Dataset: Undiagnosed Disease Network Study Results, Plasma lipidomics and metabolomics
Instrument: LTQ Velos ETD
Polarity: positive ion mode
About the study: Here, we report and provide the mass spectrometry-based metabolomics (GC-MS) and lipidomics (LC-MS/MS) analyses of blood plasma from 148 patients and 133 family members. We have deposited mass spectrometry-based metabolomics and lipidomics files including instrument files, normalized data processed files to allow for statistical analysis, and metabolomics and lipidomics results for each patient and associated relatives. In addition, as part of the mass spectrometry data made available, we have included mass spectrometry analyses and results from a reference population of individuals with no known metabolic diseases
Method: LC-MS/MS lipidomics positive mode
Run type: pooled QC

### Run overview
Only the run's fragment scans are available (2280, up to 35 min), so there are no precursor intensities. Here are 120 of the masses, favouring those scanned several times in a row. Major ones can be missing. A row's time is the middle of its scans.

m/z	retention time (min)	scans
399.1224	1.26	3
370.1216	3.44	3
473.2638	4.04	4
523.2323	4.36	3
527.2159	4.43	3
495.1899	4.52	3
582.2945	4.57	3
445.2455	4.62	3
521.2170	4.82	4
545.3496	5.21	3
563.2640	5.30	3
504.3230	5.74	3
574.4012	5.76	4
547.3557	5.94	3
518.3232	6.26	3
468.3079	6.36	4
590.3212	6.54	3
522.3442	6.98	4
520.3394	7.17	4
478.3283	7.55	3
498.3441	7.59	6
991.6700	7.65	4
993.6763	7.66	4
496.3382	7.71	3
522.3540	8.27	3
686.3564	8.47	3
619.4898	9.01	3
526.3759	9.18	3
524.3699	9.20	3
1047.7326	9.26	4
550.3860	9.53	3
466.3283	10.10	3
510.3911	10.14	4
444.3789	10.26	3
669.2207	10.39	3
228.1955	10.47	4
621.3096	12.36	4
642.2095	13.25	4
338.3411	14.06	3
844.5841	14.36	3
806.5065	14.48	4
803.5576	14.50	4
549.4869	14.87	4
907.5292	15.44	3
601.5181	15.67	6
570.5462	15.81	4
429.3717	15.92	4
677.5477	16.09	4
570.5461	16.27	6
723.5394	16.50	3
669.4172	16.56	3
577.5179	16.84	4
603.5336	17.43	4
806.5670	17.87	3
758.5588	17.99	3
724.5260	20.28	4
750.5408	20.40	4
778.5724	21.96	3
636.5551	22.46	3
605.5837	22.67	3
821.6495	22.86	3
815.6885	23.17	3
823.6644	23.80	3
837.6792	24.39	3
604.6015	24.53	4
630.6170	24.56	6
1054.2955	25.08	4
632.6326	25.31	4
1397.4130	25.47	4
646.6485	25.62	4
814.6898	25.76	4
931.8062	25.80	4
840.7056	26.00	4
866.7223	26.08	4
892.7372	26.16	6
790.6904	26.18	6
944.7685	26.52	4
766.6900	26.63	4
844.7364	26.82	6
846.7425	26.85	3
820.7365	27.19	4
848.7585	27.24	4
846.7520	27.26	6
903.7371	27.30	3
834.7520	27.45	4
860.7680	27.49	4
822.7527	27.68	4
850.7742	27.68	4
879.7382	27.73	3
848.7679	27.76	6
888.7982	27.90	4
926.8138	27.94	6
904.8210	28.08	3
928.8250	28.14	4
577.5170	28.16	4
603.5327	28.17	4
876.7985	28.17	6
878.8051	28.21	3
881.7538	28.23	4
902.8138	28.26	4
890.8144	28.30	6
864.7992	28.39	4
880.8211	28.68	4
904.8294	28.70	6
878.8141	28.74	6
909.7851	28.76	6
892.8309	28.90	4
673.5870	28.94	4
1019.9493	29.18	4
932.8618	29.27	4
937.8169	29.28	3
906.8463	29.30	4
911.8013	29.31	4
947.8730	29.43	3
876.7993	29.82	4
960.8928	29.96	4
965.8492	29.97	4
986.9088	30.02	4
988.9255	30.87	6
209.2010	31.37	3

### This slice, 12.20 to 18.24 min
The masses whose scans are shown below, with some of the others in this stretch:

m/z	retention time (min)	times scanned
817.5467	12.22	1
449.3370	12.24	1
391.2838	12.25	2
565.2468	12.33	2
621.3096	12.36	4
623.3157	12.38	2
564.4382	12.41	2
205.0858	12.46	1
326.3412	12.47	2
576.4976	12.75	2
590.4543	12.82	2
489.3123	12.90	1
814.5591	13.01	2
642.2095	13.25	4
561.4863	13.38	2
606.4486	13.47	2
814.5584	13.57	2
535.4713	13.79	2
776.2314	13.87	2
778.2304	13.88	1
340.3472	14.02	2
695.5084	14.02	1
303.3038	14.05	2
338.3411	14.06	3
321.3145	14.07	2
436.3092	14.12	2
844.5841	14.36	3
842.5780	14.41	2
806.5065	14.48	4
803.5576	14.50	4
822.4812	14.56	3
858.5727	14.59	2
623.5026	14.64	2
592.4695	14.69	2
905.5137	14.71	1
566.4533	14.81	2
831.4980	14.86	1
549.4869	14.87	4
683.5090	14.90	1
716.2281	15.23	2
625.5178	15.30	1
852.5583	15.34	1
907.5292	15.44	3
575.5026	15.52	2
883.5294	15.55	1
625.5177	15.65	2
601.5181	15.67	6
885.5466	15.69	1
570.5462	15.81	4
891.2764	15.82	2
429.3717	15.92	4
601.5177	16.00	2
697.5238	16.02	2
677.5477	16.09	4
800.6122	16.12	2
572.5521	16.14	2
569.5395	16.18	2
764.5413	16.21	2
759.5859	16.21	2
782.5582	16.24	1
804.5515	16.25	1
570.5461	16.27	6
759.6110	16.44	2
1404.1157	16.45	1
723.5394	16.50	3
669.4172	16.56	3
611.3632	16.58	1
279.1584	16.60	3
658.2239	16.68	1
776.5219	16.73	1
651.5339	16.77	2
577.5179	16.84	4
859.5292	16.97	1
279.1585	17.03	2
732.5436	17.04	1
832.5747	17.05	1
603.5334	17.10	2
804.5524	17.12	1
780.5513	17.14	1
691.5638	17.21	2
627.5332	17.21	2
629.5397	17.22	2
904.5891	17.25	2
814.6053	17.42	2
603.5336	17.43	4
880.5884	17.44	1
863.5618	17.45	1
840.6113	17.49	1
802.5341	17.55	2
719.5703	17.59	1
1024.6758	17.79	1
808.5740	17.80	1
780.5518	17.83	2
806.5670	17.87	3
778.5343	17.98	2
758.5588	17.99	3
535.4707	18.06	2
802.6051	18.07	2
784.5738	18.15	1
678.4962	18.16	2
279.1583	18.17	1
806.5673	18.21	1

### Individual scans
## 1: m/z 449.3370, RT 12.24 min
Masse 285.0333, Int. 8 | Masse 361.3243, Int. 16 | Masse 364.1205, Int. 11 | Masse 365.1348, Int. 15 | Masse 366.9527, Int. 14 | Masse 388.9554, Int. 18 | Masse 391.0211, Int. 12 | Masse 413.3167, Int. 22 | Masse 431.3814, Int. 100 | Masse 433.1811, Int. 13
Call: Ion formula probably C26H45N2O4+. This scan alone may not settle the call. Some main peaks are unassigned, so the spectrum may be mixed.

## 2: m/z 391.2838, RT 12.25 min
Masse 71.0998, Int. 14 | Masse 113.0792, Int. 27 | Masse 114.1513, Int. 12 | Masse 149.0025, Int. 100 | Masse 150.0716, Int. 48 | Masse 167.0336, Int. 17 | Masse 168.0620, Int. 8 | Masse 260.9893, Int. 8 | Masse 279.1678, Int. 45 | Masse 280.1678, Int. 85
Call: Ion formula probably C24H39O4+. Some main peaks are unassigned, so the spectrum may be mixed.

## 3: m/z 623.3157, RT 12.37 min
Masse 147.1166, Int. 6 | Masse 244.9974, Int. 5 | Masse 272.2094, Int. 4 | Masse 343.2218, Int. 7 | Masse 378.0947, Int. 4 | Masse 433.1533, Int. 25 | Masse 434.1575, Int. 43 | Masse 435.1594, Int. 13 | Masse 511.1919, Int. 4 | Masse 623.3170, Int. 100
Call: Ion formula probably C33H51O7P2+. What was isolated is the M+2 isotope of that ion.

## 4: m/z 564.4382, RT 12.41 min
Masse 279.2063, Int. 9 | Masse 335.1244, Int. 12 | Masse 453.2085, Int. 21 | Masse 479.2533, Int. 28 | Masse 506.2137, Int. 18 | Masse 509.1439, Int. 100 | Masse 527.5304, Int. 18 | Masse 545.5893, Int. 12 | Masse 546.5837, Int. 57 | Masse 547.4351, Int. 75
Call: The ion is C30H63NO6P+. This scan alone may not settle the call. Some main peaks are unassigned, so the spectrum may be mixed.

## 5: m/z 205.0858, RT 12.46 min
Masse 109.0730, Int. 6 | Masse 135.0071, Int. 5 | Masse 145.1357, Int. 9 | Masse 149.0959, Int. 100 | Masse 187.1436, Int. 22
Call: Ion formula probably C12H13O3+.
Fragment ions:
149.0959 C10H13O+
Structure candidates for C12H12O3 [M+H]+, most likely first:
4-ethyl-7-methoxycoumarin, CCc1cc(=O)oc2cc(OC)ccc12 (27%)
other (73%)

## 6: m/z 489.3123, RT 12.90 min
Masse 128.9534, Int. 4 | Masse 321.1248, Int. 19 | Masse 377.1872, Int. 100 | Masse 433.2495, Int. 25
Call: C29H46O4P+; most likely C29H45O4P as [M+H]+. No structure assigned.
Fragment ions:
321.1248 C17H22O4P+
377.1872 C21H30O4P+
433.2495 C25H38O4P+
Structure candidates for C29H45O4P [M+H]+, most likely first:
bis(2,4-ditert-butylphenyl) methyl phosphate, COP(=O)(Oc1ccc(C(C)(C)C)cc1C(C)(C)C)Oc1ccc(C(C)(C)C)cc1C(C)(C)C (37%)
other (63%)

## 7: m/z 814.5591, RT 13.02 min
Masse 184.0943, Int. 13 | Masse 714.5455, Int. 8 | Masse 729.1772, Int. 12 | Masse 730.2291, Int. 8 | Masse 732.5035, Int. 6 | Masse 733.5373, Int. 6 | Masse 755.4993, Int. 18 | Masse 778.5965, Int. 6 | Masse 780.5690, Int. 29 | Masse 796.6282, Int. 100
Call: Ion formula probably C44H81NO10P+. This scan alone may not settle the call. Some main peaks are unassigned, so the spectrum may be mixed.

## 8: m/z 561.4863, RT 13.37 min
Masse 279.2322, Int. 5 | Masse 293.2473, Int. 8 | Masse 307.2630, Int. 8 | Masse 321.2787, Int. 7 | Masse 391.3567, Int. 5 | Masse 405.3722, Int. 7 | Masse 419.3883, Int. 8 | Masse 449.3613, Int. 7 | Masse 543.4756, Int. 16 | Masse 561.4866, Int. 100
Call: The ion is C36H65O4+.
Fragment ions:
279.2322 C18H31O2+
293.2473 C19H33O2+
307.2630 C20H35O2+
321.2787 C21H37O2+
391.3567 C26H47O2+
405.3722 C27H49O2+
419.3883 C28H51O2+
449.3613 C28H49O4+
543.4756 C36H63O3+
561.4866 C36H65O4+ precursor

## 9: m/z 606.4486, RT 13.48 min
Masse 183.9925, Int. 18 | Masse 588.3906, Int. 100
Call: Ion formula probably C32H65NO7P+. Some main peaks are unassigned, so the spectrum may be mixed.

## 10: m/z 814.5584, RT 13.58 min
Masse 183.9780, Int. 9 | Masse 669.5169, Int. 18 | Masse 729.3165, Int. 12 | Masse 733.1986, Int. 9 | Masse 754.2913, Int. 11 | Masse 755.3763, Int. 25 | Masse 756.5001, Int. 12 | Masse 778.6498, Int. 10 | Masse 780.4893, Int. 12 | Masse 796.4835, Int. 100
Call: Ion formula probably C44H81NO10P+. This scan alone may not settle the call. Some main peaks are unassigned, so the spectrum may be mixed.

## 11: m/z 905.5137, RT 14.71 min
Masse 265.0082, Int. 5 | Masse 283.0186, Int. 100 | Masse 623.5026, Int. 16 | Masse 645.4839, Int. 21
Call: [M+Na]+ of PI 38:6, C47H79O13P.
Fragment ions:
265.0082 C6H11NaO8P+
283.0186 C6H13NaO9P+

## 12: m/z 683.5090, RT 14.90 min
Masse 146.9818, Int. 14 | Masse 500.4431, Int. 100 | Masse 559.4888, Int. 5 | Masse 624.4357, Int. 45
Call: C36H73N2NaO6P+; most likely C36H73N2O6P as [M+Na]+. No structure assigned.
Fragment ions:
146.9818 C2H5NaO4P+
500.4431 C31H59NNaO2+
624.4357 C33H64NNaO6P+

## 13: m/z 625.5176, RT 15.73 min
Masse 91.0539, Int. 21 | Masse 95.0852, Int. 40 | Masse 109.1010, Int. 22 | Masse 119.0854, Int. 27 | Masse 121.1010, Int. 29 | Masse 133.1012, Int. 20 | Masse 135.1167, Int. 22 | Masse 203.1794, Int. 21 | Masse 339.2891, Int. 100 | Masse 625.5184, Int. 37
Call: The ion is C41H69O4+.
Fragment ions:
91.0539 C7H7+
95.0852 C7H11+
109.1010 C8H13+
119.0854 C9H11+
121.1010 C9H13+
133.1012 C10H13+
135.1167 C10H15+
203.1794 C15H23+
339.2891 C21H39O3+
625.5184 C41H69O4+ precursor

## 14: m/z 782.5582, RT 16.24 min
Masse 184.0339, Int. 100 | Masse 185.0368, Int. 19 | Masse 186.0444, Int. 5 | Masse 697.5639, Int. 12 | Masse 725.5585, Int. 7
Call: Ion formula probably C44H79NO8P+. What was isolated is the M+2 isotope of that ion.

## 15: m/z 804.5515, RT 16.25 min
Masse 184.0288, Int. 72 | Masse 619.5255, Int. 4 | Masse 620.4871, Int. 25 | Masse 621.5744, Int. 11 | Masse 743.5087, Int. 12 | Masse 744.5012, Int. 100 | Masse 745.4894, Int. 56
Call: Ion formula probably C46H79NO8P+. This scan alone may not settle the call.

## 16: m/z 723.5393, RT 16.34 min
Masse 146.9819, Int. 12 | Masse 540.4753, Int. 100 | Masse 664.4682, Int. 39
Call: Tentatively the lipid SM 34:2;O2 (C39H77N2O6P, [M+Na]+).
Fragment ions:
146.9819 C2H5NaO4P+
664.4682 C36H68NNaO6P+

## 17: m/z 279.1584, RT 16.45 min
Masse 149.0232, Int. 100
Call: C16H23O4+; most likely C16H22O4 as [M+H]+. No structure assigned. Class: Benzene and substituted derivatives.
Fragment ions:
149.0232 C8H5O3+
Structure candidates for C16H22O4 [M+H]+, most likely first:
Dibutyl phthalate, CCCCOC(=O)c1ccccc1C(=O)OCCCC (27%)
Diisobutyl phthalate, CC(C)COC(=O)c1ccccc1C(=O)OCC(C)C (7%)
Octyl hydrogen phthalate, CCCCCCCCOC(=O)c1ccccc1C(=O)O (7%)
other (59%)

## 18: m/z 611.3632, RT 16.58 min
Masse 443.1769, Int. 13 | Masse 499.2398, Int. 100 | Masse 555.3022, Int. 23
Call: Ion formula probably C40H52O3P+. Class: Benzene and substituted derivatives.
Fragment ions:
443.1769 C28H28O3P+
499.2398 C32H36O3P+
555.3022 C36H44O3P+
Structure candidates for C40H51O3P [M+H]+, most likely first:
CC(C)(C)c1ccc(OP(Oc2ccc(-c3ccccc3)cc2)Oc2ccc(C(C)(C)C)cc2C(C)(C)C)c(C(C)(C)C)c1 (in silico) (10%)
other (90%)

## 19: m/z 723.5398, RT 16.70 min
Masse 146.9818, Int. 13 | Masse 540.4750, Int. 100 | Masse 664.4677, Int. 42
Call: Tentatively the lipid SM 34:2;O2 (C39H77N2O6P, [M+Na]+).
Fragment ions:
146.9818 C2H5NaO4P+
664.4677 C36H68NNaO6P+

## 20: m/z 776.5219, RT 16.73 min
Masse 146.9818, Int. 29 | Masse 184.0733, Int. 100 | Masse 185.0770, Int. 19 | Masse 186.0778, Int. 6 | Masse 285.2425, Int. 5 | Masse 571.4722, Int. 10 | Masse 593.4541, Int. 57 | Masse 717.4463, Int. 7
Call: The ion is C42H76NNaO8P+. Class: Glycerophospholipids.
Fragment ions:
146.9818 C2H5NaO4P+
285.2425 C17H33O3+
571.4722 C37H63O4+
717.4463 C39H67NaO8P+

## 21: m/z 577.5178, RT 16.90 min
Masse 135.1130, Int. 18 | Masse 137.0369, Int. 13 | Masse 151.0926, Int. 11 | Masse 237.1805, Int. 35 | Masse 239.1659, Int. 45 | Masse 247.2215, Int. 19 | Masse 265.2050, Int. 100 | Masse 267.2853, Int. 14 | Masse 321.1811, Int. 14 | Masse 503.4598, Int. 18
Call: The ion is C37H69O4+. This scan alone may not settle the call.

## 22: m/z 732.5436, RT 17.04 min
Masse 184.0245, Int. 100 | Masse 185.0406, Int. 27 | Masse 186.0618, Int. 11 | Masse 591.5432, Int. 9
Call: Ion formula probably C40H77NO8P+. Class: Glycerophospholipids. What was isolated is the M+2 isotope of that ion.

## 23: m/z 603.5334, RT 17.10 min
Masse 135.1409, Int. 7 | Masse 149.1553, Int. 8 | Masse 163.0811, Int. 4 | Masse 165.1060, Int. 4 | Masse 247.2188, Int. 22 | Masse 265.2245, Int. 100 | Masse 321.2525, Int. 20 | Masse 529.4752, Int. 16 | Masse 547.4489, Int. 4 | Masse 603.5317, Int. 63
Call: The ion is C39H71O4+. This scan alone may not settle the call. Some main peaks are unassigned, so the spectrum may be mixed.

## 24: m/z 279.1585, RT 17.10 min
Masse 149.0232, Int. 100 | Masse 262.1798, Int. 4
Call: C16H23O4+; most likely C16H22O4 as [M+H]+. No structure assigned. Class: Benzene and substituted derivatives. This scan alone may not settle the call.
Fragment ions:
149.0232 C8H5O3+

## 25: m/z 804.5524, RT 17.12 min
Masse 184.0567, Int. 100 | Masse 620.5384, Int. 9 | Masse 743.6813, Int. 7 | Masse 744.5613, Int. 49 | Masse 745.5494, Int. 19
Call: Ion formula probably C44H80NNaO8P+. This scan alone may not settle the call.

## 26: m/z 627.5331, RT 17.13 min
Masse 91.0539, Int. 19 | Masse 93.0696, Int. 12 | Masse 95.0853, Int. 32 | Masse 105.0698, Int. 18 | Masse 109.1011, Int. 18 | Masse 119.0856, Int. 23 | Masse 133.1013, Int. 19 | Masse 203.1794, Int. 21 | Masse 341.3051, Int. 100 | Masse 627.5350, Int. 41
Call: Ion formula probably C41H71O4+.
Fragment ions:
91.0539 C7H7+
93.0696 C7H9+
95.0853 C7H11+
105.0698 C8H9+
109.1011 C8H13+
119.0856 C9H11+
133.1013 C10H13+
203.1794 C15H23+
341.3051 C21H41O3+
627.5350 C41H71O4+ precursor

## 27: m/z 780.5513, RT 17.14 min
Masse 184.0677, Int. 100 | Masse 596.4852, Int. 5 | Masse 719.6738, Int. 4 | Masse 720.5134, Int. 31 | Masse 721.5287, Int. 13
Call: The ion is C44H79NO8P+. Some main peaks are unassigned, so the spectrum may be mixed.

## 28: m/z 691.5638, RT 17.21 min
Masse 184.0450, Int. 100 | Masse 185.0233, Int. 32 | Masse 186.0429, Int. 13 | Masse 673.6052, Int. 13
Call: Likely inorganic or metal-containing ion. This scan alone may not settle the call.

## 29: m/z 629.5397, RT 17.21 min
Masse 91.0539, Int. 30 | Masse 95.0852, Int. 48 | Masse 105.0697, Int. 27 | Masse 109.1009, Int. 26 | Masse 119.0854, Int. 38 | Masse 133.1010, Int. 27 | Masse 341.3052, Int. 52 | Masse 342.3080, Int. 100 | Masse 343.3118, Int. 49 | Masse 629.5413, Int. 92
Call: Ion formula probably C41H71O4+. What was isolated is the M+2 isotope of that ion.

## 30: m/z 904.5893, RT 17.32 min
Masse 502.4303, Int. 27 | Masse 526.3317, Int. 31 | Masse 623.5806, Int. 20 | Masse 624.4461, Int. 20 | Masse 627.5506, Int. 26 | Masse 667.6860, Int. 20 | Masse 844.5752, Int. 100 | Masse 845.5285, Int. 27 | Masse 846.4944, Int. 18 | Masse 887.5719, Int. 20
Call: Ion formula probably C47H87NO13P+.

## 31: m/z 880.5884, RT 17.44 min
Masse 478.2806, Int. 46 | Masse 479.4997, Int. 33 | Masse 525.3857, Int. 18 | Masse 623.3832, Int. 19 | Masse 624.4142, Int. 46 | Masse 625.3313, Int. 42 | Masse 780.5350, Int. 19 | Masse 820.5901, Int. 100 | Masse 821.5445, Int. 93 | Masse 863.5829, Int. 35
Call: Ion formula probably C45H87NO13P+. This scan alone may not settle the call.

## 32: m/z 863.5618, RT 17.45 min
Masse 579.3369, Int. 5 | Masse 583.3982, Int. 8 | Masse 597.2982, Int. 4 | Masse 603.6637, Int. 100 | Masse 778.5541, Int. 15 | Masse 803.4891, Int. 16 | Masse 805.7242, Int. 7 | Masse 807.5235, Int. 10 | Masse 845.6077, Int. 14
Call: Ion formula probably C45H84O13P+. This scan alone may not settle the call. Some main peaks are unassigned, so the spectrum may be mixed.

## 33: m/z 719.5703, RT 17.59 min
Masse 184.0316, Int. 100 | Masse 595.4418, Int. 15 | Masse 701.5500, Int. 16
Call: Probably SM 34:1;O3, C39H79N2O7P, as [M+H]+. This scan alone may not settle the call.
Fragment ions:
595.4418 C30H64N2O7P+

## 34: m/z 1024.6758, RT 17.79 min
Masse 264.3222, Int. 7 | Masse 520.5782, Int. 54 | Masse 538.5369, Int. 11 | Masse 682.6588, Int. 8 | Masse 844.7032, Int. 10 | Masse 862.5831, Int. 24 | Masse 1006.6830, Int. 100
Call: Ion formula probably C52H98NO18+. This scan alone may not settle the call. Some main peaks are unassigned, so the spectrum may be mixed.

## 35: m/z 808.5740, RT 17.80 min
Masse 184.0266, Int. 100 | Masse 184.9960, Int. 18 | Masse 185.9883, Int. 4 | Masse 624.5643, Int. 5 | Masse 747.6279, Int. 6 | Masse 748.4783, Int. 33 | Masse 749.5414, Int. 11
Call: Ion formula probably C46H81NO8P+. What was isolated is the M+2 isotope of that ion.

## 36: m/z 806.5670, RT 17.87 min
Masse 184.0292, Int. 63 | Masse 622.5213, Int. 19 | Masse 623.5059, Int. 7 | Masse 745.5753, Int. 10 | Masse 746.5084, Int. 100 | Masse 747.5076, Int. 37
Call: C46H81NO8P+; most likely C46H80NO8P as [M+H]+. No structure assigned. This scan alone may not settle the call.
Fragment ions:
184.0292 C8H9O3P+•
622.5213 C41H68NO3+
746.5084 C43H73NO7P+

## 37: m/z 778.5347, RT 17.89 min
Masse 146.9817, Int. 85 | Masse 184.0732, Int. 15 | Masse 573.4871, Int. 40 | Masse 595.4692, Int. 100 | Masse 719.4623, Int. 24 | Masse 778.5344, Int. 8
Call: Ion formula probably C42H78NNaO8P+. Class: Glycerophospholipids.
Fragment ions:
146.9817 C2H5NaO4P+
719.4623 C39H69NaO8P+
778.5344 C42H78NNaO8P+ precursor

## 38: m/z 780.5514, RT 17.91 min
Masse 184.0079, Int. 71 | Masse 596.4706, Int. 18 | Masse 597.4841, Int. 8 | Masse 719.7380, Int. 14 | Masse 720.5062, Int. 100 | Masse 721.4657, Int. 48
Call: Ion formula probably C44H79NO8P+. This scan alone may not settle the call.

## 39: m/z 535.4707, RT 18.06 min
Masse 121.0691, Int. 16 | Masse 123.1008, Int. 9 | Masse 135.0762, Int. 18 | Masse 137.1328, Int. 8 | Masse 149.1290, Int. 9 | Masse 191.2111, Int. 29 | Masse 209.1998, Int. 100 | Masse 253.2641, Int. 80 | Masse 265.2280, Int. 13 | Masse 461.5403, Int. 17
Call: The ion is C34H63O4+. This scan alone may not settle the call. Some main peaks are unassigned, so the spectrum may be mixed.

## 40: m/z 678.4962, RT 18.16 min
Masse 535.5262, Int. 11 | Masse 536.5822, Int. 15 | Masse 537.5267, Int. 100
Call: Likely inorganic or metal-containing ion. This scan alone may not settle the call.

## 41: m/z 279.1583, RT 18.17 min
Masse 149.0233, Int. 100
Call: C16H23O4+; most likely C16H22O4 as [M+H]+. No structure assigned.
Fragment ions:
149.0233 C8H5O3+
Structure candidates for C16H22O4 [M+H]+, most likely first:
Diisobutyl phthalate, CC(C)COC(=O)c1ccccc1C(=O)OCC(C)C (29%)
Dibutyl phthalate, CCCCOC(=O)c1ccccc1C(=O)OCCCC (8%)
Octyl hydrogen phthalate, CCCCCCCCOC(=O)c1ccccc1C(=O)O (6%)
other (57%)

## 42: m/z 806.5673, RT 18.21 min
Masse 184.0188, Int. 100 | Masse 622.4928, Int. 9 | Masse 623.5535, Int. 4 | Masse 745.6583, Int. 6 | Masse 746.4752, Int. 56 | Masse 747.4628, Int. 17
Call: Ion formula probably C46H81NO8P+. This scan alone may not settle the call. Some main peaks are unassigned, so the spectrum may be mixed.

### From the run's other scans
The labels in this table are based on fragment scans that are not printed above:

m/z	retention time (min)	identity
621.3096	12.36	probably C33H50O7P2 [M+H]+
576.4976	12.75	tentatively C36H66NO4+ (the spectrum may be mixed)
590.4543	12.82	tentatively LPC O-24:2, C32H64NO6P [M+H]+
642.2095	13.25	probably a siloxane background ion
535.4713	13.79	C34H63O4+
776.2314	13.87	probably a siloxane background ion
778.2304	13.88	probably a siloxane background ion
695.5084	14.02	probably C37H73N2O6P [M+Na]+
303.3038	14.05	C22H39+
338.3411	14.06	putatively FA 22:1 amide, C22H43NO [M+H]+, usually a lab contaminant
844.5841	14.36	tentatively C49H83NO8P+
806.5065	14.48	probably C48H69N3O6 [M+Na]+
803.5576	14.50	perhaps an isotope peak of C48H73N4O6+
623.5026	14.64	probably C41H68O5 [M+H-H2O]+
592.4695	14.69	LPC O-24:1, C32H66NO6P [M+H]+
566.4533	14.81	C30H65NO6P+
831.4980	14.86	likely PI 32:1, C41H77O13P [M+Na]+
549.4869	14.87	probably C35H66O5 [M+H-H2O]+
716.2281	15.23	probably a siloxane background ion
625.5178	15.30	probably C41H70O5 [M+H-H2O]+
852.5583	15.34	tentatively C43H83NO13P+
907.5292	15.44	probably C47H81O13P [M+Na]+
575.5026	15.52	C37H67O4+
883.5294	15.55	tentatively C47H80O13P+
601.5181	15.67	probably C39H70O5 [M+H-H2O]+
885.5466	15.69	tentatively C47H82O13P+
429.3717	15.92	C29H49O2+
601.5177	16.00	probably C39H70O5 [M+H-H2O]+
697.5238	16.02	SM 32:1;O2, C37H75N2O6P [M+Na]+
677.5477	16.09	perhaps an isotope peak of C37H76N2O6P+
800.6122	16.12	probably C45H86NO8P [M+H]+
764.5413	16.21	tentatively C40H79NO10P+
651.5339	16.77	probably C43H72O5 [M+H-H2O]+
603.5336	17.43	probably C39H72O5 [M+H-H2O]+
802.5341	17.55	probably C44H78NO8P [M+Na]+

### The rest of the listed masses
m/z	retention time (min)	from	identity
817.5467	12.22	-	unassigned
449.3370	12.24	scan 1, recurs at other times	tentatively C26H45N2O4+ (the spectrum may be mixed) (perhaps background, or a peak's tail)
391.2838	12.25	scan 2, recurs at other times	tentatively C24H39O4+ (the spectrum may be mixed) (perhaps background, or a peak's tail)
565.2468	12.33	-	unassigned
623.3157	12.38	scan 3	perhaps an isotope peak of C33H51O7P2+
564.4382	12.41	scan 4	probably C30H63NO6P+ (the spectrum may be mixed)
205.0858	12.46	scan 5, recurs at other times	tentatively C12H13O3+ (perhaps background, or a peak's tail)
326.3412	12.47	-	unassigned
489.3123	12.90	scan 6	probably C29H45O4P [M+H]+
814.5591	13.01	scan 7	tentatively C44H81NO10P+ (the spectrum may be mixed)
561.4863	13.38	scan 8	C36H65O4+
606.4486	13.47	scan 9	tentatively C32H65NO7P+ (the spectrum may be mixed)
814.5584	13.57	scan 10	tentatively C44H81NO10P+ (the spectrum may be mixed)
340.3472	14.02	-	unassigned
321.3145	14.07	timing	probably [M+H-NH3]+ of the molecule that gives 338.3411 (putatively FA 22:1 amide), usually a lab contaminant
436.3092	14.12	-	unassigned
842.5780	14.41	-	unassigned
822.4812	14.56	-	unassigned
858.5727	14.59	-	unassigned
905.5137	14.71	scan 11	PI 38:6, C47H79O13P [M+Na]+
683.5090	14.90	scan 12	probably C36H73N2O6P [M+Na]+
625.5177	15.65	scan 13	C41H69O4+
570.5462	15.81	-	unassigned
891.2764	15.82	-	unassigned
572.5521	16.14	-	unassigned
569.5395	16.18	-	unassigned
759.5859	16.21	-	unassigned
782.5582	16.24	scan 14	perhaps an isotope peak of C44H79NO8P+
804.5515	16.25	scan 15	tentatively C46H79NO8P+
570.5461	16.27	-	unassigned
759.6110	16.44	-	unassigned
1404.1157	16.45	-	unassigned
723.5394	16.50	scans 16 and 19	tentatively SM 34:2;O2, C39H77N2O6P [M+Na]+
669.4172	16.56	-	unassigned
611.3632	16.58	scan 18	tentatively C40H52O3P+
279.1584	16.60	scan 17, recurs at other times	probably C16H22O4 [M+H]+ (perhaps background, or a peak's tail)
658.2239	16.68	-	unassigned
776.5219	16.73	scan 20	C42H76NNaO8P+
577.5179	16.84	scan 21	probably C37H69O4+
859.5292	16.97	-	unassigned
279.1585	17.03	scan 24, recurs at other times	probably C16H22O4 [M+H]+ (perhaps background, or a peak's tail)
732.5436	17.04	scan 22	perhaps an isotope peak of C40H77NO8P+
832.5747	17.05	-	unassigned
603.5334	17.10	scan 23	probably C39H71O4+ (the spectrum may be mixed)
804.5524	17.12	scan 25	tentatively C44H80NNaO8P+
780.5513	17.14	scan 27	probably C44H79NO8P+ (the spectrum may be mixed)
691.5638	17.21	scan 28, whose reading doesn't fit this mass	unassigned
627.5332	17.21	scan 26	tentatively C41H71O4+
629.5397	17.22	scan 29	perhaps an isotope peak of C41H71O4+
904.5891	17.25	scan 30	tentatively C47H87NO13P+
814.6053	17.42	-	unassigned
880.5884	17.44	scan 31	tentatively C45H87NO13P+
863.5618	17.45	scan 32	tentatively C45H84O13P+ (the spectrum may be mixed)
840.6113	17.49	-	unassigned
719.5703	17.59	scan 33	likely SM 34:1;O3, C39H79N2O7P [M+H]+
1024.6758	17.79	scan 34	tentatively C52H98NO18+ (the spectrum may be mixed)
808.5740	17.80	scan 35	perhaps an isotope peak of C46H81NO8P+
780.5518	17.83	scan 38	tentatively C44H79NO8P+
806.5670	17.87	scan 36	probably C46H80NO8P [M+H]+
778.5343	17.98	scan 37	tentatively C42H78NNaO8P+
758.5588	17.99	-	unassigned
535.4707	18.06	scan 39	probably C34H63O4+ (the spectrum may be mixed)
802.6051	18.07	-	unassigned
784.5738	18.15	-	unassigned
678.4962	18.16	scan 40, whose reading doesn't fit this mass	unassigned
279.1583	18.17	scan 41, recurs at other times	probably C16H22O4 [M+H]+ (perhaps background, or a peak's tail)
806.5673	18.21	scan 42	tentatively C46H81NO8P+ (the spectrum may be mixed)

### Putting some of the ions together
- At 14.06 min, 2 masses probably come from one molecule, putatively FA 22:1 amide (C22H43NO), usually a lab contaminant: 338.3411 [M+H]+ and 321.3145 [M+H-NH3]+.